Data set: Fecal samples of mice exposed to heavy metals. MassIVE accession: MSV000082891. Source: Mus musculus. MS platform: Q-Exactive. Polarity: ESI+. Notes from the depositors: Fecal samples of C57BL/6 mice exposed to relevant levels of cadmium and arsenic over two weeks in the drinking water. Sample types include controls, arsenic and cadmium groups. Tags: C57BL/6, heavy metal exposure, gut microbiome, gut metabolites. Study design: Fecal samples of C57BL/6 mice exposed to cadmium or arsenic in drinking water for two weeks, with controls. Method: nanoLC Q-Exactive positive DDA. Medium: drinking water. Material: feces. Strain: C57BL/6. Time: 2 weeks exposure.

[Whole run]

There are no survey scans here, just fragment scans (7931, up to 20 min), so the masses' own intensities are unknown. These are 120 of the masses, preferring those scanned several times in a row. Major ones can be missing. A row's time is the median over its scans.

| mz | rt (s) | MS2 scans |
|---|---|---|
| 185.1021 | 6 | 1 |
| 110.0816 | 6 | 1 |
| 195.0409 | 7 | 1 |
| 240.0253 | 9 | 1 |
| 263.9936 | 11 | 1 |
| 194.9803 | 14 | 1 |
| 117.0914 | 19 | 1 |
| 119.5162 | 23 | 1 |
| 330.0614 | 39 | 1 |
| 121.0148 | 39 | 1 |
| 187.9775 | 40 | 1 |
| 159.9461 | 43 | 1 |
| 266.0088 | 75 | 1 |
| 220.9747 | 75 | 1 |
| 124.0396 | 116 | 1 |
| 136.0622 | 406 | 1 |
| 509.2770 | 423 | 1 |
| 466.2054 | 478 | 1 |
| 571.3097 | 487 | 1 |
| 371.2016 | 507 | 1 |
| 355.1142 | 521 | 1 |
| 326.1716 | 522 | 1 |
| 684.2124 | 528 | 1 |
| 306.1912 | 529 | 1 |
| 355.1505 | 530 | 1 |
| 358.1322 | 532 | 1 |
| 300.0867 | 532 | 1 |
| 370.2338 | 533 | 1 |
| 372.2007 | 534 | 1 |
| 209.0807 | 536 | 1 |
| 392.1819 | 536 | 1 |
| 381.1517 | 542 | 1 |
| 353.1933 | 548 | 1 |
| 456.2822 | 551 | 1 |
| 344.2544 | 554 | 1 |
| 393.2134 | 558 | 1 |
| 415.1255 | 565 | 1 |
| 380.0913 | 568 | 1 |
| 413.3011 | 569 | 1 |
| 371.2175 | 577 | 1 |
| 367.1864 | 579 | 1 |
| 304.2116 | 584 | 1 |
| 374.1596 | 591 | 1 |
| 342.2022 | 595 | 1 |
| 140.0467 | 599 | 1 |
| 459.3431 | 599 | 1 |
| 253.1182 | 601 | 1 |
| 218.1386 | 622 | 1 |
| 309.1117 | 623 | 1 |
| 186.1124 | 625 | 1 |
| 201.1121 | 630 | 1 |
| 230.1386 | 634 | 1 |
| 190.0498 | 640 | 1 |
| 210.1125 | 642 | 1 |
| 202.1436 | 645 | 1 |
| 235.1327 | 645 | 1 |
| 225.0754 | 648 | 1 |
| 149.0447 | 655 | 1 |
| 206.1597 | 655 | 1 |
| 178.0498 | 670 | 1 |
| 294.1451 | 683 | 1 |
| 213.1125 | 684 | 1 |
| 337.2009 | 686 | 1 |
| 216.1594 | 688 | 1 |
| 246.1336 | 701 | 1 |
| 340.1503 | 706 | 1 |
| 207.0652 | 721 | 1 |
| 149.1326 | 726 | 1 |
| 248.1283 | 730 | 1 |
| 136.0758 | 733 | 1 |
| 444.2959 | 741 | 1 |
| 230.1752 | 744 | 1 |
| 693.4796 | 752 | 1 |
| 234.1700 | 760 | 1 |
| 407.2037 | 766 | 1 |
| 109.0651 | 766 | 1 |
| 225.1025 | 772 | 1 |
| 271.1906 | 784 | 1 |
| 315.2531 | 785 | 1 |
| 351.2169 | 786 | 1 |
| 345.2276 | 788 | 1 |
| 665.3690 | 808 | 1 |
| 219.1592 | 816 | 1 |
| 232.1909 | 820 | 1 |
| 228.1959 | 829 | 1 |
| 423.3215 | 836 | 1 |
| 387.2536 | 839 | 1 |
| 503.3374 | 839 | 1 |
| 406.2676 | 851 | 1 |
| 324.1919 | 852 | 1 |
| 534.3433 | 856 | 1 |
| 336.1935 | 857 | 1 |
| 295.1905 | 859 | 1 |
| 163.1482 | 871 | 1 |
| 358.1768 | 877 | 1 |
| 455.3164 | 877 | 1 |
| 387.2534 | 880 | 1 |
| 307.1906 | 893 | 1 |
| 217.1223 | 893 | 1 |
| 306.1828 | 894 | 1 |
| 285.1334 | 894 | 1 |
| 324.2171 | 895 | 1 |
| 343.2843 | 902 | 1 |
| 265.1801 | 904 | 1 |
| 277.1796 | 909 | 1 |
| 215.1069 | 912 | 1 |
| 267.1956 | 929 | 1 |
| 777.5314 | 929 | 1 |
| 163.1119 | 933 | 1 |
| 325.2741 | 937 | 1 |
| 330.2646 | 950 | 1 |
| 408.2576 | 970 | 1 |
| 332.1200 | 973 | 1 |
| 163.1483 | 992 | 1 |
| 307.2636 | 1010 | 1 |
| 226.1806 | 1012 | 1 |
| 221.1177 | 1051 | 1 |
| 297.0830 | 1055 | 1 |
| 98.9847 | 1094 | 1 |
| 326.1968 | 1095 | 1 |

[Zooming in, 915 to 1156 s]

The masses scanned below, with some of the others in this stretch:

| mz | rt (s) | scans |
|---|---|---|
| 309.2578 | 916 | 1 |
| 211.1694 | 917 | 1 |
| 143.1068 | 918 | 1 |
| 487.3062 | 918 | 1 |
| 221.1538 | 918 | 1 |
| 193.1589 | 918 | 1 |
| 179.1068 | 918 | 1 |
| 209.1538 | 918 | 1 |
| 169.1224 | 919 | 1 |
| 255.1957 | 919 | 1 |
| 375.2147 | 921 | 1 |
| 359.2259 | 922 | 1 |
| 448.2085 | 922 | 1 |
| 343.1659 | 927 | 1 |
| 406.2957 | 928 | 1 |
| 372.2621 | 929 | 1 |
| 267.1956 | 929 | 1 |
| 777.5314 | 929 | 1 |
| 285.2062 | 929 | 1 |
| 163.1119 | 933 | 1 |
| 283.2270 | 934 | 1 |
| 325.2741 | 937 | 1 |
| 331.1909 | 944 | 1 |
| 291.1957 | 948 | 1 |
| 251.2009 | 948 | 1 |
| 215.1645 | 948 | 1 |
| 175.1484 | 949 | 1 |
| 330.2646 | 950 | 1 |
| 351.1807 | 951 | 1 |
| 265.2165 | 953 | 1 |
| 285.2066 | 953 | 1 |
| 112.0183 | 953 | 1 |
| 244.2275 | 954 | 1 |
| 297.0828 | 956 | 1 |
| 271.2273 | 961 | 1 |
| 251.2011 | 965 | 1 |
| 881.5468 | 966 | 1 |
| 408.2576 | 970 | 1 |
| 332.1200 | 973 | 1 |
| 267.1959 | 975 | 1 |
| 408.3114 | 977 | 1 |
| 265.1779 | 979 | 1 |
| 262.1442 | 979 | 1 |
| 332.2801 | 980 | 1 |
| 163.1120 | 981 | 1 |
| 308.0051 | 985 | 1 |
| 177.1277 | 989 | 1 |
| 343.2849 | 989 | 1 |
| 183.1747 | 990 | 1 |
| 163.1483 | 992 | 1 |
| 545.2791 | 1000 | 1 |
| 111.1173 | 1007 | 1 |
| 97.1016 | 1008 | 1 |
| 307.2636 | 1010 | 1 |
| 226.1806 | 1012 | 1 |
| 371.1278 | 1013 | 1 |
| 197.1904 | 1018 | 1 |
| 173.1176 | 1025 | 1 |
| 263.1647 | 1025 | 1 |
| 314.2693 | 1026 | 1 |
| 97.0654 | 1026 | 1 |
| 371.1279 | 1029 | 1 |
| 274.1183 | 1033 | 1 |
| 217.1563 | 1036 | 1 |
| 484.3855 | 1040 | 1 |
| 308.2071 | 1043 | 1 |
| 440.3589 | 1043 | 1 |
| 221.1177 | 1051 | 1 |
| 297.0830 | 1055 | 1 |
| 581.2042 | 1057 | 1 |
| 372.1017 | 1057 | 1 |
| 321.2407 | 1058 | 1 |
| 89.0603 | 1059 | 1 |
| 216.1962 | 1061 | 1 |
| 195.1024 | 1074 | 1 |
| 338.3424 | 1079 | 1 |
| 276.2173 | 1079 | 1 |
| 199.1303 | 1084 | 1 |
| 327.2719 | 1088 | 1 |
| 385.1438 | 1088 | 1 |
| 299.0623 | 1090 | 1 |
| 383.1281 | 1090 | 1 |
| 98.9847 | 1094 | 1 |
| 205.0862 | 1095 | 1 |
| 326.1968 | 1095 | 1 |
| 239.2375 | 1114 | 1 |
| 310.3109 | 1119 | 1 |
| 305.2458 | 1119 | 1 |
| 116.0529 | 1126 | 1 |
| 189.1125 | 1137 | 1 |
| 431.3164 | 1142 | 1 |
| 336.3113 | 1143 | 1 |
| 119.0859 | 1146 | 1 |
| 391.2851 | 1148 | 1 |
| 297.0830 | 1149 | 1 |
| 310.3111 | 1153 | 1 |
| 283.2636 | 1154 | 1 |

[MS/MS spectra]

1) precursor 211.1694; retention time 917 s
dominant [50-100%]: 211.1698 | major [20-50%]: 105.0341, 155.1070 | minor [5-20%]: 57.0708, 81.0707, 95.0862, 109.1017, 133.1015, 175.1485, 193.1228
Likely formula C13H22O2 ([M+H]+, ion C13H23O2+).
Fragment ions: 57.0708: C4H9+; 81.0707: C6H9+; 95.0862: C7H11+; 109.1017: C8H13+; 133.1015: C10H13+; 155.1070: C9H15O2+ (C4H8 lost); 175.1485: C13H19+ (2 H2O lost); 211.1698: C13H23O2+ precursor

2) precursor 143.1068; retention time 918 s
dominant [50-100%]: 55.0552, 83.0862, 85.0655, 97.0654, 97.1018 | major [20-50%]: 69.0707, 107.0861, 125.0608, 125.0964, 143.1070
Likely formula C8H14O2 ([M+H]+, ion C8H15O2+).
Fragment ions: 55.0552: C4H7+ (C4H8O2 lost); 69.0707: C5H9+ (C3H6O2 lost); 83.0862: C6H11+ (C2H4O2 lost); 85.0655: C5H9O+ (C3H6O lost); 97.0654: C6H9O+ (C2H6O lost); 97.1018: C7H13+ (CH2O2 lost); 107.0861: C8H11+ (2 H2O lost); 125.0964: C8H13O+ (H2O lost); 143.1070: C8H15O2+ precursor

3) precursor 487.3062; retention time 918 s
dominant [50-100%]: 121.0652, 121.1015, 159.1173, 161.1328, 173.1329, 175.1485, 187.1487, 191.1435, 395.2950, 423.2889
Composition C29H43O6+; not identified further.
Fragment ions: 121.0652: C8H9O+; 121.1015: C9H13+; 159.1173: C12H15+; 161.1328: C12H17+; 173.1329: C13H17+; 175.1485: C13H19+; 187.1487: C14H19+; 191.1435: C13H19O+; 395.2950: C27H39O2+ (C2H4O4 lost)

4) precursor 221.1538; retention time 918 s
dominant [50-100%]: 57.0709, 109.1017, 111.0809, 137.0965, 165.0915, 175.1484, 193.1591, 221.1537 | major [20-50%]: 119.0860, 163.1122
Composition C14H21O2+; not identified further.
Fragment ions: 57.0709: C4H9+; 109.1017: C8H13+; 111.0809: C7H11O+; 119.0860: C9H11+; 137.0965: C9H13O+ (C5H8O lost); 163.1122: C11H15O+ (C3H6O lost); 165.0915: C10H13O2+ (C4H8 lost); 175.1484: C13H19+ (CH2O2 lost); 193.1591: C13H21O+ (CO lost); 221.1537: C14H21O2+ precursor

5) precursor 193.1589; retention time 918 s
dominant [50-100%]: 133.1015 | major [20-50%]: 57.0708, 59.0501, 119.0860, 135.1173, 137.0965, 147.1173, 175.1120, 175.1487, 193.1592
Composition C13H21O+; not identified further.
Fragment ions: 57.0708: C4H9+; 59.0501: C3H7O+; 119.0860: C9H11+ (C4H10O lost); 133.1015: C10H13+ (C3H8O lost); 135.1173: C10H15+ (C3H6O lost); 137.0965: C9H13O+ (C4H8 lost); 147.1173: C11H15+ (C2H6O lost); 175.1487: C13H19+ (H2O lost); 193.1592: C13H21O+ precursor

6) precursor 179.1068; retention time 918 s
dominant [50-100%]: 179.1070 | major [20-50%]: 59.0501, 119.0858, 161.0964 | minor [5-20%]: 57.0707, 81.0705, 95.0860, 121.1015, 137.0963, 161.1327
Composition C11H15O2+; not identified further.
Fragment ions: 57.0707: C4H9+; 59.0501: C3H7O+; 81.0705: C6H9+ (C5H6O2 lost); 95.0860: C7H11+ (C4H4O2 lost); 119.0858: C9H11+ (C2H4O2 lost); 121.1015: C9H13+ (C2H2O2 lost); 137.0963: C9H13O+ (C2H2O lost); 161.0964: C11H13O+ (H2O lost); 179.1070: C11H15O2+ precursor

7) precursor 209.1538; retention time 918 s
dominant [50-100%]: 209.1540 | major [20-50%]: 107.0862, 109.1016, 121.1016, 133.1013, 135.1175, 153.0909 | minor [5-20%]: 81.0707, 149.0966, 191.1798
Composition C13H21O2+; not identified further.
Fragment ions: 81.0707: C6H9+; 107.0862: C8H11+; 109.1016: C8H13+; 121.1016: C9H13+ (C4H8O2 lost); 133.1013: C10H13+ (C3H8O2 lost); 135.1175: C10H15+ (C3H6O2 lost); 149.0966: C10H13O+ (C3H8O lost); 153.0909: C9H13O2+ (C4H8 lost); 209.1540: C13H21O2+ precursor

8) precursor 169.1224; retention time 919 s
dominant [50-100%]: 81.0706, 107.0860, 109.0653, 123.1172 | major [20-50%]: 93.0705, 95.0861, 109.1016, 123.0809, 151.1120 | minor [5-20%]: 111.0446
Composition C10H17O2+; not identified further.
Fragment ions: 81.0706: C6H9+ (C4H8O2 lost); 93.0705: C7H9+ (C3H8O2 lost); 95.0861: C7H11+ (C3H6O2 lost); 107.0860: C8H11+ (C2H6O2 lost); 109.0653: C7H9O+ (C3H8O lost); 109.1016: C8H13+ (C2H4O2 lost); 111.0446: C6H7O2+ (C4H10 lost); 123.0809: C8H11O+ (C2H6O lost); 123.1172: C9H15+ (CH2O2 lost); 151.1120: C10H15O+ (H2O lost)

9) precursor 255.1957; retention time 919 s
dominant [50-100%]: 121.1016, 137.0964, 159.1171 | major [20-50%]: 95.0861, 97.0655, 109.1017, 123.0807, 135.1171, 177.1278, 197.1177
Likely formula C15H26O3 ([M+H]+, ion C15H27O3+).
Fragment ions: 95.0861: C7H11+; 97.0655: C6H9O+; 109.1017: C8H13+; 121.1016: C9H13+; 123.0807: C8H11O+; 135.1171: C10H15+; 137.0964: C9H13O+; 159.1171: C12H15+; 177.1278: C12H17O+; 197.1177: C11H17O3+ (C4H10 lost)

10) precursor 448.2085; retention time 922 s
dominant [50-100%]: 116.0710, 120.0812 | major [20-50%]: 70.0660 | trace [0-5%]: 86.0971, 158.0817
Likely formula C22H29N3O7 ([M+H]+, ion C22H30N3O7+). Likely class: Carboxylic acids and derivatives.
Fragment ions: 70.0660: C4H8N+; 116.0710: C5H10NO2+; 120.0812: C8H10N+

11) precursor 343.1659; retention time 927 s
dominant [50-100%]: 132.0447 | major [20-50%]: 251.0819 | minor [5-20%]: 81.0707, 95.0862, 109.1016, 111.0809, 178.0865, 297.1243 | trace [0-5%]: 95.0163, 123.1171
Likely formula C19H22N2O4 ([M+H]+, ion C19H23N2O4+). Likely class: Benzene and substituted derivatives.
Ranked candidates for C19H22N2O4 [M+H]+: CCOC(=O)Nc1ccccc1Cc1ccccc1NC(=O)OCC: 7%; CCOC(=O)Nc1ccc(Cc2ccc(NC(=O)OCC)cc2)cc1: 7%; none of these: 86%
Fragment ions: 81.0707: C6H9+; 95.0862: C7H11+; 109.1016: C8H13+; 111.0809: C7H11O+; 123.1171: C9H15+; 132.0447: C8H6NO+; 178.0865: C10H12NO2+; 297.1243: C17H17N2O3+ (C2H6O lost)

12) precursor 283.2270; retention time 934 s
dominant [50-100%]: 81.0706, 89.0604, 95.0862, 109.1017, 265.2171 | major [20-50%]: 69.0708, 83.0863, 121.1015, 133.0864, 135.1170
Composition C17H31O3+; not identified further.
Fragment ions: 69.0708: C5H9+; 81.0706: C6H9+; 83.0863: C6H11+; 95.0862: C7H11+; 109.1017: C8H13+; 121.1015: C9H13+; 135.1170: C10H15+; 265.2171: C17H29O2+ (H2O lost)

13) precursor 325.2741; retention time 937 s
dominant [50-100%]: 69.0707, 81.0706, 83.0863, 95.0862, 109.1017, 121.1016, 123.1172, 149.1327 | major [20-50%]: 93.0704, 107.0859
Level 3: related to FA 18:1, with +C2H2O (+42.0106 Da). Likely C20H36O3, observed as [M+H]+. The formula is firmer than the structure.
Fragment ions: 69.0707: C5H9+; 81.0706: C6H9+; 83.0863: C6H11+; 93.0704: C7H9+; 95.0862: C7H11+; 107.0859: C8H11+; 109.1017: C8H13+; 121.1016: C9H13+; 123.1172: C9H15+; 149.1327: C11H17+

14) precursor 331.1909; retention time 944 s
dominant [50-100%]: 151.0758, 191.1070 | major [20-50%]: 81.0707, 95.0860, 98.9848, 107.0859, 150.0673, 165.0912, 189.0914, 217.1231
Composition C20H27O4+; not identified further.
Fragment ions: 81.0707: C6H9+; 95.0860: C7H11+; 107.0859: C8H11+; 150.0673: C9H10O2+•; 151.0758: C9H11O2+; 165.0912: C10H13O2+; 189.0914: C12H13O2+; 191.1070: C12H15O2+; 217.1231: C14H17O2+

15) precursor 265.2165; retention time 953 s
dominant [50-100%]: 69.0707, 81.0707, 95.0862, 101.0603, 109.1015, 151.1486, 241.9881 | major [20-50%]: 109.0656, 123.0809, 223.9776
Likely formula C17H28O2 ([M+H]+, ion C17H29O2+).
Fragment ions: 69.0707: C5H9+; 81.0707: C6H9+; 95.0862: C7H11+; 101.0603: C5H9O2+; 109.0656: C7H9O+; 109.1015: C8H13+; 123.0809: C8H11O+; 151.1486: C11H19+

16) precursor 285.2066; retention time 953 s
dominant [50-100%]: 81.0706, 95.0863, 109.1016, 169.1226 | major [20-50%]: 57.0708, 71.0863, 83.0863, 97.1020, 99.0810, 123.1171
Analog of FA 14:1; mass difference +58.0055, +C2H2O2. So [M+H]+ of C16H28O4. Treat the relationship as a lead only.
Fragment ions: 57.0708: C4H9+; 71.0863: C5H11+; 81.0706: C6H9+; 83.0863: C6H11+; 95.0863: C7H11+; 97.1020: C7H13+; 99.0810: C6H11O+; 109.1016: C8H13+; 123.1171: C9H15+; 169.1226: C10H17O2+

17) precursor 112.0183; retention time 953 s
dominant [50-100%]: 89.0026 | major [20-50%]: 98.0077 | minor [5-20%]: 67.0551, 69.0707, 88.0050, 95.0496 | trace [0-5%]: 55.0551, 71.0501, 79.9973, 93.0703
Unknown.

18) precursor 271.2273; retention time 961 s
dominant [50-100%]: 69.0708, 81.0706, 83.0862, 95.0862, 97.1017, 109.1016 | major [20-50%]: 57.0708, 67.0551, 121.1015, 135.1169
Composition C16H31O3+; not identified further. Likely class: Fatty Acyls.
Fragment ions: 57.0708: C4H9+; 67.0551: C5H7+; 69.0708: C5H9+; 81.0706: C6H9+; 83.0862: C6H11+; 95.0862: C7H11+; 97.1017: C7H13+; 109.1016: C8H13+; 121.1015: C9H13+; 135.1169: C10H15+

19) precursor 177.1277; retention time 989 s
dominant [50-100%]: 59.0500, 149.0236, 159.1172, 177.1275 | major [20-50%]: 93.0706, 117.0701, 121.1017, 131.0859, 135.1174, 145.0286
Composition C12H17O+; not identified further.
Fragment ions: 59.0500: C3H7O+; 93.0706: C7H9+ (C5H8O lost); 117.0701: C9H9+ (C3H8O lost); 121.1017: C9H13+ (C3H4O lost); 131.0859: C10H11+ (C2H6O lost); 135.1174: C10H15+ (C2H2O lost); 159.1172: C12H15+ (H2O lost); 177.1275: C12H17O+ precursor

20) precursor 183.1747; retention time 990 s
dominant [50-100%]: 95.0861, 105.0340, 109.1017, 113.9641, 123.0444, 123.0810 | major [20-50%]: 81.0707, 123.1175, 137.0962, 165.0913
Likely formula C12H22O ([M+H]+, ion C12H23O+).

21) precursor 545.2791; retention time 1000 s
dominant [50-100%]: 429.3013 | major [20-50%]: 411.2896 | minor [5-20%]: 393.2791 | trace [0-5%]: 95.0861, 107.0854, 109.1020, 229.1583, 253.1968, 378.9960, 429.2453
Best ion formula, uncertain: C27H45O9S+. This ion alone may not settle the call.

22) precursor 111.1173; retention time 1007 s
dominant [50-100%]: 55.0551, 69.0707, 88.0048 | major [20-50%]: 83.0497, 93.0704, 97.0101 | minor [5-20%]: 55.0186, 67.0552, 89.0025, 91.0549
Composition C8H15+; not identified further.

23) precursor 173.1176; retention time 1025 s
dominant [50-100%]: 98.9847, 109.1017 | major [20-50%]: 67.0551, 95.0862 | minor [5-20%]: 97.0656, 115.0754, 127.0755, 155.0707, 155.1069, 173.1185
Likely formula C9H16O3 ([M+H]+, ion C9H17O3+).
Fragment ions: 67.0551: C5H7+; 95.0862: C7H11+ (C2H6O3 lost); 97.0656: C6H9O+ (C3H8O2 lost); 109.1017: C8H13+ (CH2O2 + H2O lost); 115.0754: C6H11O2+ (C3H6O lost); 127.0755: C7H11O2+ (C2H6O lost); 155.1069: C9H15O2+ (H2O lost); 173.1185: C9H17O3+ precursor

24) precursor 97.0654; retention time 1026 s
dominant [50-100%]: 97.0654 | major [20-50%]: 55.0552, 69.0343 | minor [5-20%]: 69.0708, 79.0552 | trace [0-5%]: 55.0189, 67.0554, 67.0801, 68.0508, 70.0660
Precursor loses H2O to 79.0552, CO to 69.0708, C2H4 to 69.0343, C2H2O to 55.0552. Small ions: 79.0552 C6H7+, 69.0708 C5H9+, 69.0343 C4H5O+, 67.0554 C5H7+, 55.0552 C4H7+, 55.0189 C3H3O+.

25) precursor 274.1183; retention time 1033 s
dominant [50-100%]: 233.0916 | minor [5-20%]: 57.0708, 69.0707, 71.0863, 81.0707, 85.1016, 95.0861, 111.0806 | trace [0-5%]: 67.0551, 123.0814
Small ions: 95.0861 C7H11+, 85.1016 C6H13+, 81.0707 C6H9+, 71.0863 C5H11+, 69.0707 C5H9+, 57.0708 C4H9+. Candidate ion formulas, none certain: C10H22NNaO4P+, score 0.10.

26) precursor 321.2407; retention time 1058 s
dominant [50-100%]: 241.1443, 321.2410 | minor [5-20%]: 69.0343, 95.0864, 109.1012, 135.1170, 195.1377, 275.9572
Composition C18H34NaO3+; not identified further. This ion alone may not settle the call.

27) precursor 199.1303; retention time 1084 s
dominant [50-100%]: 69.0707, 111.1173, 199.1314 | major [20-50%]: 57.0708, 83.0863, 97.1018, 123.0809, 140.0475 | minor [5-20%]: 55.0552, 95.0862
Small ions: 123.0809 C8H11O+, 57.0708 C4H9+.

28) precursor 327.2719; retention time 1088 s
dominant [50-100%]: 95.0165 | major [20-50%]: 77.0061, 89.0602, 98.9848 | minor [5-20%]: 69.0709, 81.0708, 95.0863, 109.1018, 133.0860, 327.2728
Small ions: 109.1018 C8H13+, 95.0863 C7H11+, 89.0602 C4H9O2+, 81.0708 C6H9+, 69.0709 C5H9+. Often a marker: 89.0602 (polyethylene glycol unit); isomers are possible.

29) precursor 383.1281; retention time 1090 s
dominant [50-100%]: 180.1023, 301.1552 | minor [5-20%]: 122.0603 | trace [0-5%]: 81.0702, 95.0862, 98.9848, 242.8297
Candidate ion formulas, none certain: C17H23N2O6S+, score 0.58. The first would be C17H22N2O6S as [M+H]+. Assuming C17H23N2O6S+: assigned product ions: 301.1552 C17H21N2O3+, 180.1023 C10H14NO2+, 122.0603 C7H8NO+, 95.0862 C7H11+.

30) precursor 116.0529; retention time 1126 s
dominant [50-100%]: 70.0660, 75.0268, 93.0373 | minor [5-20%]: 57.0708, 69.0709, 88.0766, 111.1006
Reads as aluminium adduct ion (AlC3H9N2O+).

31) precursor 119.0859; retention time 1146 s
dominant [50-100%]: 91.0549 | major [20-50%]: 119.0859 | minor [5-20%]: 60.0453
Composition C9H11+; not identified further. A better scan would help confirm this.
Fragment ions: 91.0549: C7H7+ (C2H4 lost); 119.0859: C9H11+ precursor

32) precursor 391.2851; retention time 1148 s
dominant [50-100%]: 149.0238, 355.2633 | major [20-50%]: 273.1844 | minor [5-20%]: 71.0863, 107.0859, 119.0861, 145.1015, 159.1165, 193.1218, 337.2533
Composition C24H39O4+; not identified further. Likely class: Steroids and steroid derivatives.
Fragment ions: 71.0863: C5H11+; 107.0859: C8H11+; 119.0861: C9H11+; 145.1015: C11H13+; 149.0238: C8H5O3+; 337.2533: C24H33O+ (3 H2O lost); 355.2633: C24H35O2+ (2 H2O lost)

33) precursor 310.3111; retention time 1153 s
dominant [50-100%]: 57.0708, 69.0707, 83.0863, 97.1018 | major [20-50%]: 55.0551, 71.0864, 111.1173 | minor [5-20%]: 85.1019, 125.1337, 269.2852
Composition C20H40NO+; not identified further.
Fragment ions: 55.0551: C4H7+; 57.0708: C4H9+; 69.0707: C5H9+; 71.0864: C5H11+; 83.0863: C6H11+; 85.1019: C6H13+; 97.1018: C7H13+; 111.1173: C8H15+; 125.1337: C9H17+; 269.2852: C18H37O+ (C2H3N lost)

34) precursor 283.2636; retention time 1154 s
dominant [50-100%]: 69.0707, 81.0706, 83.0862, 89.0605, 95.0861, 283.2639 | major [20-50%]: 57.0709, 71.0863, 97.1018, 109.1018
Likely formula C18H34O2 ([M+H]+, ion C18H35O2+).
Fragment ions: 57.0709: C4H9+; 69.0707: C5H9+; 71.0863: C5H11+; 81.0706: C6H9+; 83.0862: C6H11+; 95.0861: C7H11+; 97.1018: C7H13+; 109.1018: C8H13+; 283.2639: C18H35O2+ precursor

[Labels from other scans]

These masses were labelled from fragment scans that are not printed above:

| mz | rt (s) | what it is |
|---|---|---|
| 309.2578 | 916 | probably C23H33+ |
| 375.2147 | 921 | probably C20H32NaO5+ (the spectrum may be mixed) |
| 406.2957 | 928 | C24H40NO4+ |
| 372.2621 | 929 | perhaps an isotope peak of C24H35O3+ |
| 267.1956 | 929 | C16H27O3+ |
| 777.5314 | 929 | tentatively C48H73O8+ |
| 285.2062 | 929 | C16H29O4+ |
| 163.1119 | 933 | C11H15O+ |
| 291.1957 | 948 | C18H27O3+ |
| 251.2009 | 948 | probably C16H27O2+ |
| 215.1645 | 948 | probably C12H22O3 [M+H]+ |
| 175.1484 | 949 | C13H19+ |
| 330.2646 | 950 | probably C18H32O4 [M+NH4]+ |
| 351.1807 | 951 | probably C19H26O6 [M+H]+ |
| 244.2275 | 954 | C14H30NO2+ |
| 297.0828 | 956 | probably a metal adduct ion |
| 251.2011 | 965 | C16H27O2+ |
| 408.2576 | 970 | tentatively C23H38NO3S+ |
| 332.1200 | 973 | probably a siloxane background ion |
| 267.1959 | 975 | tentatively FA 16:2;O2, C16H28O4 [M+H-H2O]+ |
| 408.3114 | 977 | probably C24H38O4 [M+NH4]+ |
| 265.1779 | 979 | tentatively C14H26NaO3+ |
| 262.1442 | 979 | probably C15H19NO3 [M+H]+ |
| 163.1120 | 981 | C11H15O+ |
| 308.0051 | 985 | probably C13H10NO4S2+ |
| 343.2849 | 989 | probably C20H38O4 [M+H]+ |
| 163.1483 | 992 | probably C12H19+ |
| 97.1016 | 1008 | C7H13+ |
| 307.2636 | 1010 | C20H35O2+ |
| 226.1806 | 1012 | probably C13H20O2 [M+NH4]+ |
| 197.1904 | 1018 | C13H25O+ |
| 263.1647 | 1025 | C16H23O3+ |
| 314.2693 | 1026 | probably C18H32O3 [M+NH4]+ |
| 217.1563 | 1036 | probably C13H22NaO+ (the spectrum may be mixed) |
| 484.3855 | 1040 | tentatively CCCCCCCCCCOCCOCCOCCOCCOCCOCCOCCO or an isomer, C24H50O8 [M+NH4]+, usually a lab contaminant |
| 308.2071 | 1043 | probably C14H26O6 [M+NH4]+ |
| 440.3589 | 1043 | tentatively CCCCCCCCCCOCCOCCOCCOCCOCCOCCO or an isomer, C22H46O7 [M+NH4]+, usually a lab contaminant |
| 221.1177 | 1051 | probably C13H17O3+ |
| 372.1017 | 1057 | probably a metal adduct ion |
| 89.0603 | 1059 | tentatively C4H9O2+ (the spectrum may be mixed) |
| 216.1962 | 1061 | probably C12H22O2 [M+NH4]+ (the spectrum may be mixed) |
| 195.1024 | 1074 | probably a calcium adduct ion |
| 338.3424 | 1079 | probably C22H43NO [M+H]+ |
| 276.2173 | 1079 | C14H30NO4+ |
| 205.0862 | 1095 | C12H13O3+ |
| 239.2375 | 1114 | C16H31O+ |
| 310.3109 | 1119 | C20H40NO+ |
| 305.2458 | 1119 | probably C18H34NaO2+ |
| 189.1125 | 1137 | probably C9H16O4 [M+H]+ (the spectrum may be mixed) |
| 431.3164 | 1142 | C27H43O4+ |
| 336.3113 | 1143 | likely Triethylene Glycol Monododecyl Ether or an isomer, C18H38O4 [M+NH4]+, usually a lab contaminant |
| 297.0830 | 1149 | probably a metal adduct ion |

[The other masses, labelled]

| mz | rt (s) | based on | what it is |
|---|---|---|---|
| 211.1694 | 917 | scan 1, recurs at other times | probably C13H22O2 [M+H]+ (perhaps background, or a peak's tail) |
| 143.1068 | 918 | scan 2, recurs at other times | probably C8H14O2 [M+H]+ (perhaps background, or a peak's tail) |
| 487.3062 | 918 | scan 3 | C29H43O6+ |
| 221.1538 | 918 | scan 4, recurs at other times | C14H21O2+ (perhaps background, or a peak's tail) |
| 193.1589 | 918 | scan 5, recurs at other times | C13H21O+ (perhaps background, or a peak's tail) |
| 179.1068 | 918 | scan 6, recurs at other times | C11H15O2+ (perhaps background, or a peak's tail) |
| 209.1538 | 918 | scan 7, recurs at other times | C13H21O2+ (perhaps background, or a peak's tail) |
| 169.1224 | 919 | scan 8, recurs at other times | C10H17O2+ (perhaps background, or a peak's tail) |
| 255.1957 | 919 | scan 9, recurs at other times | probably C15H26O3 [M+H]+ (perhaps background, or a peak's tail) |
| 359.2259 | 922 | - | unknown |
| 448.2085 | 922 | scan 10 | probably C22H29N3O7 [M+H]+ |
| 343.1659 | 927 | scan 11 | probably C19H22N2O4 [M+H]+ |
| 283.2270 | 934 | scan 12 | C17H31O3+ |
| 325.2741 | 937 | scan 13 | probably C20H36O3 [M+H]+ |
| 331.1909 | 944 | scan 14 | C20H27O4+ |
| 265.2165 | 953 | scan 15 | probably C17H28O2 [M+H]+ |
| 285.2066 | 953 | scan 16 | probably C16H28O4 [M+H]+ |
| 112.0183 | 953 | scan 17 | unknown |
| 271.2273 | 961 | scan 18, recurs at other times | C16H31O3+ (perhaps background, or a peak's tail) |
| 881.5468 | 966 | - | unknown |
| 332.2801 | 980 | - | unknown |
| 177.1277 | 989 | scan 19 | C12H17O+ |
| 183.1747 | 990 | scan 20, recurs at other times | probably C12H22O [M+H]+ (perhaps background, or a peak's tail) |
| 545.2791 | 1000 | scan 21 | tentatively C27H45O9S+ |
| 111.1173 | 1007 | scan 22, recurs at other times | probably C8H15+ (perhaps background, or a peak's tail) |
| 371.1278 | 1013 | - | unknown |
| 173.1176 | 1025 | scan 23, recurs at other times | probably C9H16O3 [M+H]+ (perhaps background, or a peak's tail) |
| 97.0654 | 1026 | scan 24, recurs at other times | unknown (perhaps background, or a peak's tail) |
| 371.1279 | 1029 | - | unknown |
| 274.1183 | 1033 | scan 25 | unknown |
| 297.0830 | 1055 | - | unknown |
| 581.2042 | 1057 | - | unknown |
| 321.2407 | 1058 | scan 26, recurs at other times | probably C18H34NaO3+ (perhaps background, or a peak's tail) |
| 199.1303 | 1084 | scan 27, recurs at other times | unknown (perhaps background, or a peak's tail) |
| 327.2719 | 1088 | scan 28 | unknown |
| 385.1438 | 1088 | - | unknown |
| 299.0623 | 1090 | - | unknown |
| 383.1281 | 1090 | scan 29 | unknown |
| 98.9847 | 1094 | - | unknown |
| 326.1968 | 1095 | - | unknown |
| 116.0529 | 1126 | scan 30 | probably an aluminium adduct ion |
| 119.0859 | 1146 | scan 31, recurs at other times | probably C9H11+ (perhaps background, or a peak's tail) |
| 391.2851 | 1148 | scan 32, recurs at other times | C24H39O4+ (perhaps background, or a peak's tail) |
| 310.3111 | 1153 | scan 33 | C20H40NO+ |
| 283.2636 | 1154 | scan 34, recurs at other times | probably C18H34O2 [M+H]+ (perhaps background, or a peak's tail) |